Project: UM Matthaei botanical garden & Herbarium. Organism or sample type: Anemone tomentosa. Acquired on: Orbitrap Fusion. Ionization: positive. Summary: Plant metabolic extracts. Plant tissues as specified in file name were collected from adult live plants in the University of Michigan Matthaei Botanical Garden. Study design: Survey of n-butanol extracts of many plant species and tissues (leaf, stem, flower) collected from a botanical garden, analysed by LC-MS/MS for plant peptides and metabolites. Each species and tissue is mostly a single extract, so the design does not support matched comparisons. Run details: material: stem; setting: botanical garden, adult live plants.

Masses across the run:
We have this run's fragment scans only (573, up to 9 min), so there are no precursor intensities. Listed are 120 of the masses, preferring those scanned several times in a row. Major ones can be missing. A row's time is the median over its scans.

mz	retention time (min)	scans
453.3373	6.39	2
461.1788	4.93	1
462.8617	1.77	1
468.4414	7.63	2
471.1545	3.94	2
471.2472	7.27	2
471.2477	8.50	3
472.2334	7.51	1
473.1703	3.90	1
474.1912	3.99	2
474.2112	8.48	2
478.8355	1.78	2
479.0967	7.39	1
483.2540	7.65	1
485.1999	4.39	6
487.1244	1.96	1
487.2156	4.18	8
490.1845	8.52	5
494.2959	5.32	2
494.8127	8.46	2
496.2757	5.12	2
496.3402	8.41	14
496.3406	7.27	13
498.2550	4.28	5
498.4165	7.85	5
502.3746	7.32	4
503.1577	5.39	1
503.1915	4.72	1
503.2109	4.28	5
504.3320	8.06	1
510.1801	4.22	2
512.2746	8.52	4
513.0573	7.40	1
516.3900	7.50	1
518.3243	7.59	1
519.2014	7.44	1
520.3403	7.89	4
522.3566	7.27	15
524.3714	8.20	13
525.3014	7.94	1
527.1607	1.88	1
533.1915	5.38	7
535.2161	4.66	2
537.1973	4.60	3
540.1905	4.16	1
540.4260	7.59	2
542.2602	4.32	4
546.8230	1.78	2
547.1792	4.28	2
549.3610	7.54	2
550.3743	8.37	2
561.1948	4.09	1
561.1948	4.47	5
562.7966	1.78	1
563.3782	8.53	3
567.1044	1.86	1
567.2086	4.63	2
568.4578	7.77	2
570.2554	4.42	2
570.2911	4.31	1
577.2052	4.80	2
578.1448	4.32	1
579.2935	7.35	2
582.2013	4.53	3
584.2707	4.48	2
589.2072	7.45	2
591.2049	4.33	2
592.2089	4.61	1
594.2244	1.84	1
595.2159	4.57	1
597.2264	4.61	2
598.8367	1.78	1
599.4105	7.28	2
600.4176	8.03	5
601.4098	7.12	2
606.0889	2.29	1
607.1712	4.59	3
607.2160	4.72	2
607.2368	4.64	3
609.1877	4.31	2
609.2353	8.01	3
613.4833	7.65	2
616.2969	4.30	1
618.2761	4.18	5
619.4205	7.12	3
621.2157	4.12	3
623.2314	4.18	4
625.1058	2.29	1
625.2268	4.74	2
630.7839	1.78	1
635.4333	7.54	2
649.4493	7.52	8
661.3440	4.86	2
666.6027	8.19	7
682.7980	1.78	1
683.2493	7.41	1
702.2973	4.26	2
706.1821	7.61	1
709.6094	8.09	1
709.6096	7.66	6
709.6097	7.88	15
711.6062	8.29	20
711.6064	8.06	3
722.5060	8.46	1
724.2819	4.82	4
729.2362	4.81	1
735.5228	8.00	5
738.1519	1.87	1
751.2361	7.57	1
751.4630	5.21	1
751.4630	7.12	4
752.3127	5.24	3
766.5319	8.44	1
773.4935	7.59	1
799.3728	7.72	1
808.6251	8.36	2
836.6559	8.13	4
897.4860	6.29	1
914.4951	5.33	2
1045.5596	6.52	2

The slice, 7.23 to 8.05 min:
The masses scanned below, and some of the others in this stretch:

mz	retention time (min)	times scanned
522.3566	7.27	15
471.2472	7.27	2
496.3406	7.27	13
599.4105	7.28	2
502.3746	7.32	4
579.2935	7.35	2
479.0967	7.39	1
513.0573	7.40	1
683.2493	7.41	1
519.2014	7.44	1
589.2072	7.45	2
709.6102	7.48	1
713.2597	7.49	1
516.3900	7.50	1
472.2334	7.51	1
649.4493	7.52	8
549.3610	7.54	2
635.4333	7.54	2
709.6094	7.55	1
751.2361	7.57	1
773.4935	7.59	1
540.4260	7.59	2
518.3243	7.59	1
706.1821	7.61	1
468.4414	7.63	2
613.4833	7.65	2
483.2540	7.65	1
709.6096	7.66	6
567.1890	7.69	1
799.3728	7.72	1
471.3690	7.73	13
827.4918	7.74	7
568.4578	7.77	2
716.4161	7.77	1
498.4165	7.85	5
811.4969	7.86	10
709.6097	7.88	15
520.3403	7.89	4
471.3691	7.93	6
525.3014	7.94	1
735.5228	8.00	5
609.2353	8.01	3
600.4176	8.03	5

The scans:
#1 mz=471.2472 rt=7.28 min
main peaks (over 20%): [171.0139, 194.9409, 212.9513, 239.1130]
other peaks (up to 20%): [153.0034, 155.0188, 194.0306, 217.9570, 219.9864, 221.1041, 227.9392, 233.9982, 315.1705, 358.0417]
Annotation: The ion is C22H41NaO7P+. This scan alone may not settle the call.

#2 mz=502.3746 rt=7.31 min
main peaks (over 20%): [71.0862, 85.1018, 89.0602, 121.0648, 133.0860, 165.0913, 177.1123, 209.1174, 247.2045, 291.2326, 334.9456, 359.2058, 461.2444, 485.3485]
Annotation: Likely formula C27H48O7 ([M+NH4]+, ion C27H52NO7+). Estimated probability 0.95. Class: Benzene and substituted derivatives.
Chance of each structure for C27H48O7 [M+NH4]+: 21% CCCCCCC(C)(C)c1ccc(OCCOCCOCCOCCOCCOCCO)cc1; 14% CCCCCCCCCc1ccc(OCCOCCOCCOCCOCCOCCO)cc1; 65% none of these
Annotated peaks: 485.3485 = C27H49O7+ (NH3 lost); 359.2058 = C18H31O7+; 209.1174 = C12H17O3+; 165.0913 = C10H13O2+; 121.0648 = C8H9O+; 85.1018 = C6H13+; 71.0862 = C5H11+

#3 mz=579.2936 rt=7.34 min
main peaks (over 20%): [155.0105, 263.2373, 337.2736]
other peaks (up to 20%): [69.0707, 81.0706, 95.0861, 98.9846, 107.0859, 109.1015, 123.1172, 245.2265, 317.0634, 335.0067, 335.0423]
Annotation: Best ion formula, uncertain: C27H48O11P+. Estimated probability 0.81.
Annotated peaks: 337.2736 = C21H37O3+; 317.0634 = C9H18O10P+; 263.2373 = C18H31O+; 245.2265 = C18H29+; 155.0105 = C3H8O5P+; 123.1172 = C9H15+; 109.1015 = C8H13+; 107.0859 = C8H11+; 98.9846 = H4O4P+; 95.0861 = C7H11+; 81.0706 = C6H9+; 69.0707 = C5H9+

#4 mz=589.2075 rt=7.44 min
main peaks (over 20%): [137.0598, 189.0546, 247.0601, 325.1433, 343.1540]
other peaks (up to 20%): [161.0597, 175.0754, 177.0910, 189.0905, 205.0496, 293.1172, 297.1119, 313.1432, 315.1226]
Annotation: Candidate ion formulas, none certain: C33H33O10+ 0.79. Top candidate: [M+H]+ of C33H32O10. Under C33H33O10+: fragment formulas: 343.1540 C20H23O5+, 325.1433 C20H21O4+, 315.1226 C18H19O5+, 313.1432 C19H21O4+, 297.1119 C18H17O4+, 293.1172 C19H17O3+, 247.0601 C13H11O5+, 205.0496 C11H9O4+, 189.0905 C12H13O2+, 189.0546 C11H9O3+, 177.0910 C11H13O2+, 175.0754 C11H11O2+, 161.0597 C10H9O2+, 137.0598 C8H9O2+.

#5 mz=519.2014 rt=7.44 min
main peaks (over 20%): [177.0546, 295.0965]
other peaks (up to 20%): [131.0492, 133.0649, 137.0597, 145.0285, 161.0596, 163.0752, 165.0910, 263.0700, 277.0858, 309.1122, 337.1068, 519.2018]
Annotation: Best ion formula, uncertain: C30H31O8+. Estimated probability 0.60.
Annotated peaks: 519.2018 = precursor; 337.1068 = C20H17O5+; 309.1122 = C19H17O4+; 295.0965 = C18H15O4+; 277.0858 = C18H13O3+; 263.0700 = C17H11O3+; 177.0546 = C10H9O3+; 165.0910 = C10H13O2+; 163.0752 = C10H11O2+; 161.0596 = C10H9O2+; 145.0285 = C9H5O2+; 137.0597 = C8H9O2+; 133.0649 = C9H9O+; 131.0492 = C9H7O+

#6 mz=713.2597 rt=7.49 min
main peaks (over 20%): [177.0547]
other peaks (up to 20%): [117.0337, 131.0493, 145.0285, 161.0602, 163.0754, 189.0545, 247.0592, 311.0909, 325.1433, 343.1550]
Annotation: Likely formula C40H40O12 ([M+H]+, ion C40H41O12+). Estimated probability 0.84.
Chance of each structure: 15% COc1cc(C=CC(=O)OCCCc2ccc(OC)c3c2C(COC(=O)C=Cc2ccc(O)c(OC)c2)C(c2ccc(O)c(OC)c2)O3)ccc1O as [M+H]+; 13% Boehmenan, COc1cc(C=CC(=O)OCCCc2cc(OC)c3c(c2)C(COC(=O)C=Cc2ccc(O)c(OC)c2)C(c2ccc(O)c(OC)c2)O3)ccc1O as [M+H]+; 4% Erythro-carolignan E, COc1cc(C=CC(=O)OCCCc2ccc(OC(COC(=O)C=Cc3ccc(O)c(OC)c3)C(O)c3ccc(O)c(OC)c3)c(OC)c2)ccc1O as [M+H-H2O]+; 68% none of these
Annotated peaks: 247.0592 = C13H11O5+; 189.0545 = C11H9O3+; 177.0547 = C10H9O3+; 161.0602 = C10H9O2+; 145.0285 = C9H5O2+

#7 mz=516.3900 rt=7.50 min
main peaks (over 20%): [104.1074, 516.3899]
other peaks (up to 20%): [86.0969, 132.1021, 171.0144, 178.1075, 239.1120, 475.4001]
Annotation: [M+H]+ of C28H53NO7; a weak lead is LDGCC 18:1, CCCCCCCCC=CCCCCCCCC(=O)OCC(O)COC(OCC[N+](C)(C)C)C(=O)[O-] or something close to it. This scan alone may not settle the call. Estimated probability 0.59.
Annotated peaks: 516.3899 = precursor; 178.1075 = C7H16NO4+; 132.1021 = C6H14NO2+; 104.1074 = C5H14NO+; 86.0969 = C5H12N+

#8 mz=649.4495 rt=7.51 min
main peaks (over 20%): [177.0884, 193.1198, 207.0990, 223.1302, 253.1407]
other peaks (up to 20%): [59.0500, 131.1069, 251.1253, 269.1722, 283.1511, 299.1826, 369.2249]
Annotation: Best ion formula, uncertain: C32H66NaO11+. Another ion of the same compound would help confirm this. Estimated probability 0.74.
Annotated peaks: 299.1826 = C14H28NaO5+; 269.1722 = C13H26NaO4+; 131.1069 = C7H15O2+

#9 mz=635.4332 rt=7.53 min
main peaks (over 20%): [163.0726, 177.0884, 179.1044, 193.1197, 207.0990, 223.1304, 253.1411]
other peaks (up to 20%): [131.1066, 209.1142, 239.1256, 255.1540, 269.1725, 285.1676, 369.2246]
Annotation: Best ion formula, uncertain: C40H59O6+. This scan alone may not settle the call. Some main peaks are unassigned, so the spectrum may be mixed.

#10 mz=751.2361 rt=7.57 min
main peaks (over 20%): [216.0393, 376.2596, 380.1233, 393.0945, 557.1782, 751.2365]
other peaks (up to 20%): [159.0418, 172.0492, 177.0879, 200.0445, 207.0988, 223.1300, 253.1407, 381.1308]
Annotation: Best ion formula, uncertain: C40H40NaO13+. This scan alone may not settle the call. Estimated probability 0.67.
Chance of each structure for C40H40O13 [M+Na]+: 12% COc1cc(C=CC(=O)OCC=Cc2ccc(OC(COC(=O)C=Cc3ccc(O)c(OC)c3)C(O)c3ccc(O)c(OC)c3)c(OC)c2)ccc1O (in silico); 88% none of these
Annotated peaks: 751.2365 = precursor; 393.0945 = C20H18NaO7+; 381.1308 = C20H22NaO6+; 380.1233 = C20H21NaO6+•; 223.1300 = C11H20NaO3+; 216.0393 = C10H9NaO4+•; 207.0988 = C10H16NaO3+; 177.0879 = C9H14NaO2+; 159.0418 = C8H8NaO2+

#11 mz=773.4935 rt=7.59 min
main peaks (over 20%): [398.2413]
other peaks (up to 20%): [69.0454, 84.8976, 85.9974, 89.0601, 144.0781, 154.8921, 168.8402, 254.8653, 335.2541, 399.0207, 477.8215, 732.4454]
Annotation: Small ions: 89.0601 C4H9O2+, 69.0454 C3H5N2+.

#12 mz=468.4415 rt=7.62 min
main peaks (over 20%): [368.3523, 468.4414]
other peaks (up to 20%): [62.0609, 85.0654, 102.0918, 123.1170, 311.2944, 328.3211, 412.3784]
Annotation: Likely CCCCCCCCCCCCCCCCCC(=O)OCCN1C(C)(C)CC(O)CC1(C)C or a close isomer (C29H57NO3, [M+H]+). Estimated probability 0.71.
Annotated peaks: 468.4414 = precursor; 368.3523 = C23H46NO2+; 328.3211 = C20H42NO2+; 311.2944 = C20H39O2+; 123.1170 = C9H15+; 62.0609 = C2H8NO+

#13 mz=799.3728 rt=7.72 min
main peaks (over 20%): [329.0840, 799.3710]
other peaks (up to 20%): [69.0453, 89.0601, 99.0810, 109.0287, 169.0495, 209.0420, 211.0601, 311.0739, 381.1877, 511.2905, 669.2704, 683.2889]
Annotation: Small ions: 109.0287 C6H5O2+, 99.0810 C6H11O+, 89.0601 C4H9O2+, 69.0453 C3H5N2+.

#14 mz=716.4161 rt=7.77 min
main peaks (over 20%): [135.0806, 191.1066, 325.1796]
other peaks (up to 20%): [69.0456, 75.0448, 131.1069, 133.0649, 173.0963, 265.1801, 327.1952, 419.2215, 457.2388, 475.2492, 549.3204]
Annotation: [M+NH4]+ of C43H54O8; a weak lead is CCCCOCC(O)COc1ccc(C(C)(C)c2ccc(OCC(O)COc3ccc(C(C)(C)c4ccc(OCC5CO5)cc4)cc3)cc2)cc1 or something close to it. Estimated probability 0.51.
Chance of each structure for C43H54O8 [M+NH4]+: 37% CCCCOCC(O)COc1ccc(C(C)(C)c2ccc(OCC(O)COc3ccc(C(C)(C)c4ccc(OCC5CO5)cc4)cc3)cc2)cc1; 15% CC(C)COCC(O)COc1ccc(C(C)(C)c2ccc(OCC(O)COc3ccc(C(C)(C)c4ccc(OCC5CO5)cc4)cc3)cc2)cc1; 48% none of these
Annotated peaks: 549.3204 = C34H45O6+; 475.2492 = C30H35O5+; 457.2388 = C30H33O4+; 419.2215 = C27H31O4+; 327.1952 = C21H27O3+; 325.1796 = C21H25O3+; 265.1801 = C16H25O3+; 191.1066 = C12H15O2+; 173.0963 = C12H13O+; 135.0806 = C9H11O+; 133.0649 = C9H9O+; 131.1069 = C7H15O2+; 75.0448 = C3H7O2+

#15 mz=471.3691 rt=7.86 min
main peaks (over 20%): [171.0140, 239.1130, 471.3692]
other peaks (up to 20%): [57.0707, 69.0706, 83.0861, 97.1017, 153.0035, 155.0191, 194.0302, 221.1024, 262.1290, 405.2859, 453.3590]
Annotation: Small ions: 97.1017 C7H13+, 83.0861 C6H11+.

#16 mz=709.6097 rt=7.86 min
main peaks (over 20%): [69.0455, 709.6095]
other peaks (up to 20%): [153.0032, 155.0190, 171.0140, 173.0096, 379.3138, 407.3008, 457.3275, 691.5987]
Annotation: Neutral losses: H2O to 691.5987. Small ions: 69.0455 C3H5N2+.

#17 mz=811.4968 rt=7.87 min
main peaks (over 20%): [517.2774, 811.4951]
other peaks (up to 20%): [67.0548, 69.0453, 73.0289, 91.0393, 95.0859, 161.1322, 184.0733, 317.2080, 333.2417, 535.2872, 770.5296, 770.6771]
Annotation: Small ions: 91.0393 C3H7O3+, 69.0453 C3H5N2+.

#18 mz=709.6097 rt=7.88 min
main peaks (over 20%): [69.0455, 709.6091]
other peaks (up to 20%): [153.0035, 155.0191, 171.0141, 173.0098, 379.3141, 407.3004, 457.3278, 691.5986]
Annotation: Neutral losses: H2O to 691.5986. Small ions: 69.0455 C3H5N2+.

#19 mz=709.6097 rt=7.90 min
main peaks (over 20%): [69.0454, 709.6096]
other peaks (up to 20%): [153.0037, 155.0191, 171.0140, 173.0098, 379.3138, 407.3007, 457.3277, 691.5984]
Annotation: Neutral losses: H2O to 691.5984. Small ions: 69.0454 C3H5N2+.

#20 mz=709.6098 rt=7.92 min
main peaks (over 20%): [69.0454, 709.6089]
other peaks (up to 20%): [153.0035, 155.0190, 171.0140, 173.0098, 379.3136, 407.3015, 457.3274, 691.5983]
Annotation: Neutral losses: H2O to 691.5983. Small ions: 69.0454 C3H5N2+.

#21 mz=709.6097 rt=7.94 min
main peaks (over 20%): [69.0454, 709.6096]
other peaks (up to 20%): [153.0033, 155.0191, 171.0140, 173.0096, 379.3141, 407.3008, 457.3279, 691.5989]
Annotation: Neutral losses: H2O to 691.5989. Small ions: 69.0454 C3H5N2+.

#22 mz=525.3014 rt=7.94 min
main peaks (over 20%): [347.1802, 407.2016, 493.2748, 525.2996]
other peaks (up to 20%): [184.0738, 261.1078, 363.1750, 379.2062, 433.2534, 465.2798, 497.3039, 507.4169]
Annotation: Neutral losses: CH4O to 493.2748, C2H4O2 to 465.2798. Candidate ion formulas, none certain: C23H45N2O11+ 0.35; C35H41O4+ 0.14.

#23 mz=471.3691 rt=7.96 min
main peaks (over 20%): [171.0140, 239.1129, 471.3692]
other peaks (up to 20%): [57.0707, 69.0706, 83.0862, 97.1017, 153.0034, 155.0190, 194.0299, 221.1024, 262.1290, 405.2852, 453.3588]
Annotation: Small ions: 97.1017 C7H13+, 83.0862 C6H11+.

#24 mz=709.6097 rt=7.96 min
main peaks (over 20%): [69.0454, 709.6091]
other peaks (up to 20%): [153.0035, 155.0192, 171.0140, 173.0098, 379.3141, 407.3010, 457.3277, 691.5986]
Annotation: Neutral losses: H2O to 691.5986. Small ions: 69.0454 C3H5N2+.

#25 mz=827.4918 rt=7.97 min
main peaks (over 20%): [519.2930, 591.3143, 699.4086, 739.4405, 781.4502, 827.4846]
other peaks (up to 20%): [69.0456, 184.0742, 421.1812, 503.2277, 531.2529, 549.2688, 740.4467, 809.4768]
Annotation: Neutral losses: C2H6O to 781.4502. Small ions: 69.0456 C3H5N2+.

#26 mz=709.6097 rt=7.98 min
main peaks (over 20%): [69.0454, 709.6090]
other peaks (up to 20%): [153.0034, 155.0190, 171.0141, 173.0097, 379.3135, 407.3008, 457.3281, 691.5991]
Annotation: Neutral losses: H2O to 691.5991. Small ions: 69.0454 C3H5N2+.

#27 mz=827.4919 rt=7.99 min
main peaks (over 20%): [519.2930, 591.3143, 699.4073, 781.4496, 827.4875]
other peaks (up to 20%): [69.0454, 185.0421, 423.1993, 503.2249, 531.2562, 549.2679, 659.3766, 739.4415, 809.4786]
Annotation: Best ion formula, uncertain: C45H72NaO12+. Another ion of the same compound would help confirm this. Estimated probability 0.71.
Annotated peaks: 827.4875 = precursor; 809.4786 = C45H70NaO11+ (H2O lost); 781.4496 = C43H66NaO11+ (C2H6O lost); 531.2562 = C27H40NaO9+; 519.2930 = C27H44NaO8+; 503.2249 = C25H36NaO9+; 423.1993 = C20H32NaO8+; 185.0421 = C6H10NaO5+

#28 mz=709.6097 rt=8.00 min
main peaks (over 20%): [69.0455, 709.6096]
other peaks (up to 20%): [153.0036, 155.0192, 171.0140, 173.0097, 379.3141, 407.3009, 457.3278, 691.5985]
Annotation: Neutral losses: H2O to 691.5985. Small ions: 69.0455 C3H5N2+.

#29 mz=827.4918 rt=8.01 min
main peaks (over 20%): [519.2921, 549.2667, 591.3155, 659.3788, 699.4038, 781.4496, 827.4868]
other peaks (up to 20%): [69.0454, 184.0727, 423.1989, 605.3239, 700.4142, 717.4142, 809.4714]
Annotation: Neutral losses: C2H6O to 781.4496. Small ions: 69.0454 C3H5N2+.

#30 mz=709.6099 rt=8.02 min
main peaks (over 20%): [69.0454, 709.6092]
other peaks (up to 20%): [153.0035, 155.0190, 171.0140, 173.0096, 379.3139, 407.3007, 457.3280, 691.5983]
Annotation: Neutral losses: H2O to 691.5983. Small ions: 69.0454 C3H5N2+.

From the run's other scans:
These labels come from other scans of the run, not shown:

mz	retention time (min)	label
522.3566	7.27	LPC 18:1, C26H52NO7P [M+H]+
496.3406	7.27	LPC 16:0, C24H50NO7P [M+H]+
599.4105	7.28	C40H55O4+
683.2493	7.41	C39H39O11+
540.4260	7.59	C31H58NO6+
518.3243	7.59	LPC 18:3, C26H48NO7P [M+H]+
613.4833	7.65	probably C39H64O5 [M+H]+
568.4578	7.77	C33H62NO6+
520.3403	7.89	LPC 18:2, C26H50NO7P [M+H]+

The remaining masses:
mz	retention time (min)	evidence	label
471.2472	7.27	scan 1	probably C22H41NaO7P+
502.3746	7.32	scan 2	probably C27H48O7 [M+NH4]+
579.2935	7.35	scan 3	tentatively C27H48O11P+
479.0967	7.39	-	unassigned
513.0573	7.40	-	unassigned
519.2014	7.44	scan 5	tentatively C30H31O8+
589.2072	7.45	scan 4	unassigned
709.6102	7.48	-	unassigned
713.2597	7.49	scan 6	probably C40H40O12 [M+H]+
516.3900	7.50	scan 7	tentatively LDGCC 18:1 or an isomer, C28H53NO7 [M+H]+
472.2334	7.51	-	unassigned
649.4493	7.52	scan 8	tentatively C32H66NaO11+
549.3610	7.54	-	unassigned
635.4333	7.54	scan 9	tentatively C40H59O6+ (the spectrum may be mixed)
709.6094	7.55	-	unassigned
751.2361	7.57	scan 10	tentatively C40H40NaO13+
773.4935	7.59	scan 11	unassigned
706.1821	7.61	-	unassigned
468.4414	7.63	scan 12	likely CCCCCCCCCCCCCCCCCC(=O)OCCN1C(C)(C)CC(O)CC1(C)C or an isomer, C29H57NO3 [M+H]+, usually a lab contaminant
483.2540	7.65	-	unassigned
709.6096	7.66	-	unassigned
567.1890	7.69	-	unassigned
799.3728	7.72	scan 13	unassigned
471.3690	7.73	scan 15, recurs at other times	unassigned (perhaps background, or a peak's tail)
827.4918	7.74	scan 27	tentatively C45H72NaO12+
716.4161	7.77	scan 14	tentatively CCCCOCC(O)COc1ccc(C(C)(C)c2ccc(OCC(O)COc3ccc(C(C)(C)c4ccc(OCC5CO5)cc4)cc3)cc2)cc1 or an isomer, C43H54O8 [M+NH4]+
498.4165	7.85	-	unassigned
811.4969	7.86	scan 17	unassigned
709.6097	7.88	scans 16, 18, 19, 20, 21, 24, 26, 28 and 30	unassigned
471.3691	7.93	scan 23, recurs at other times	unassigned (perhaps background, or a peak's tail)
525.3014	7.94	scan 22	unassigned
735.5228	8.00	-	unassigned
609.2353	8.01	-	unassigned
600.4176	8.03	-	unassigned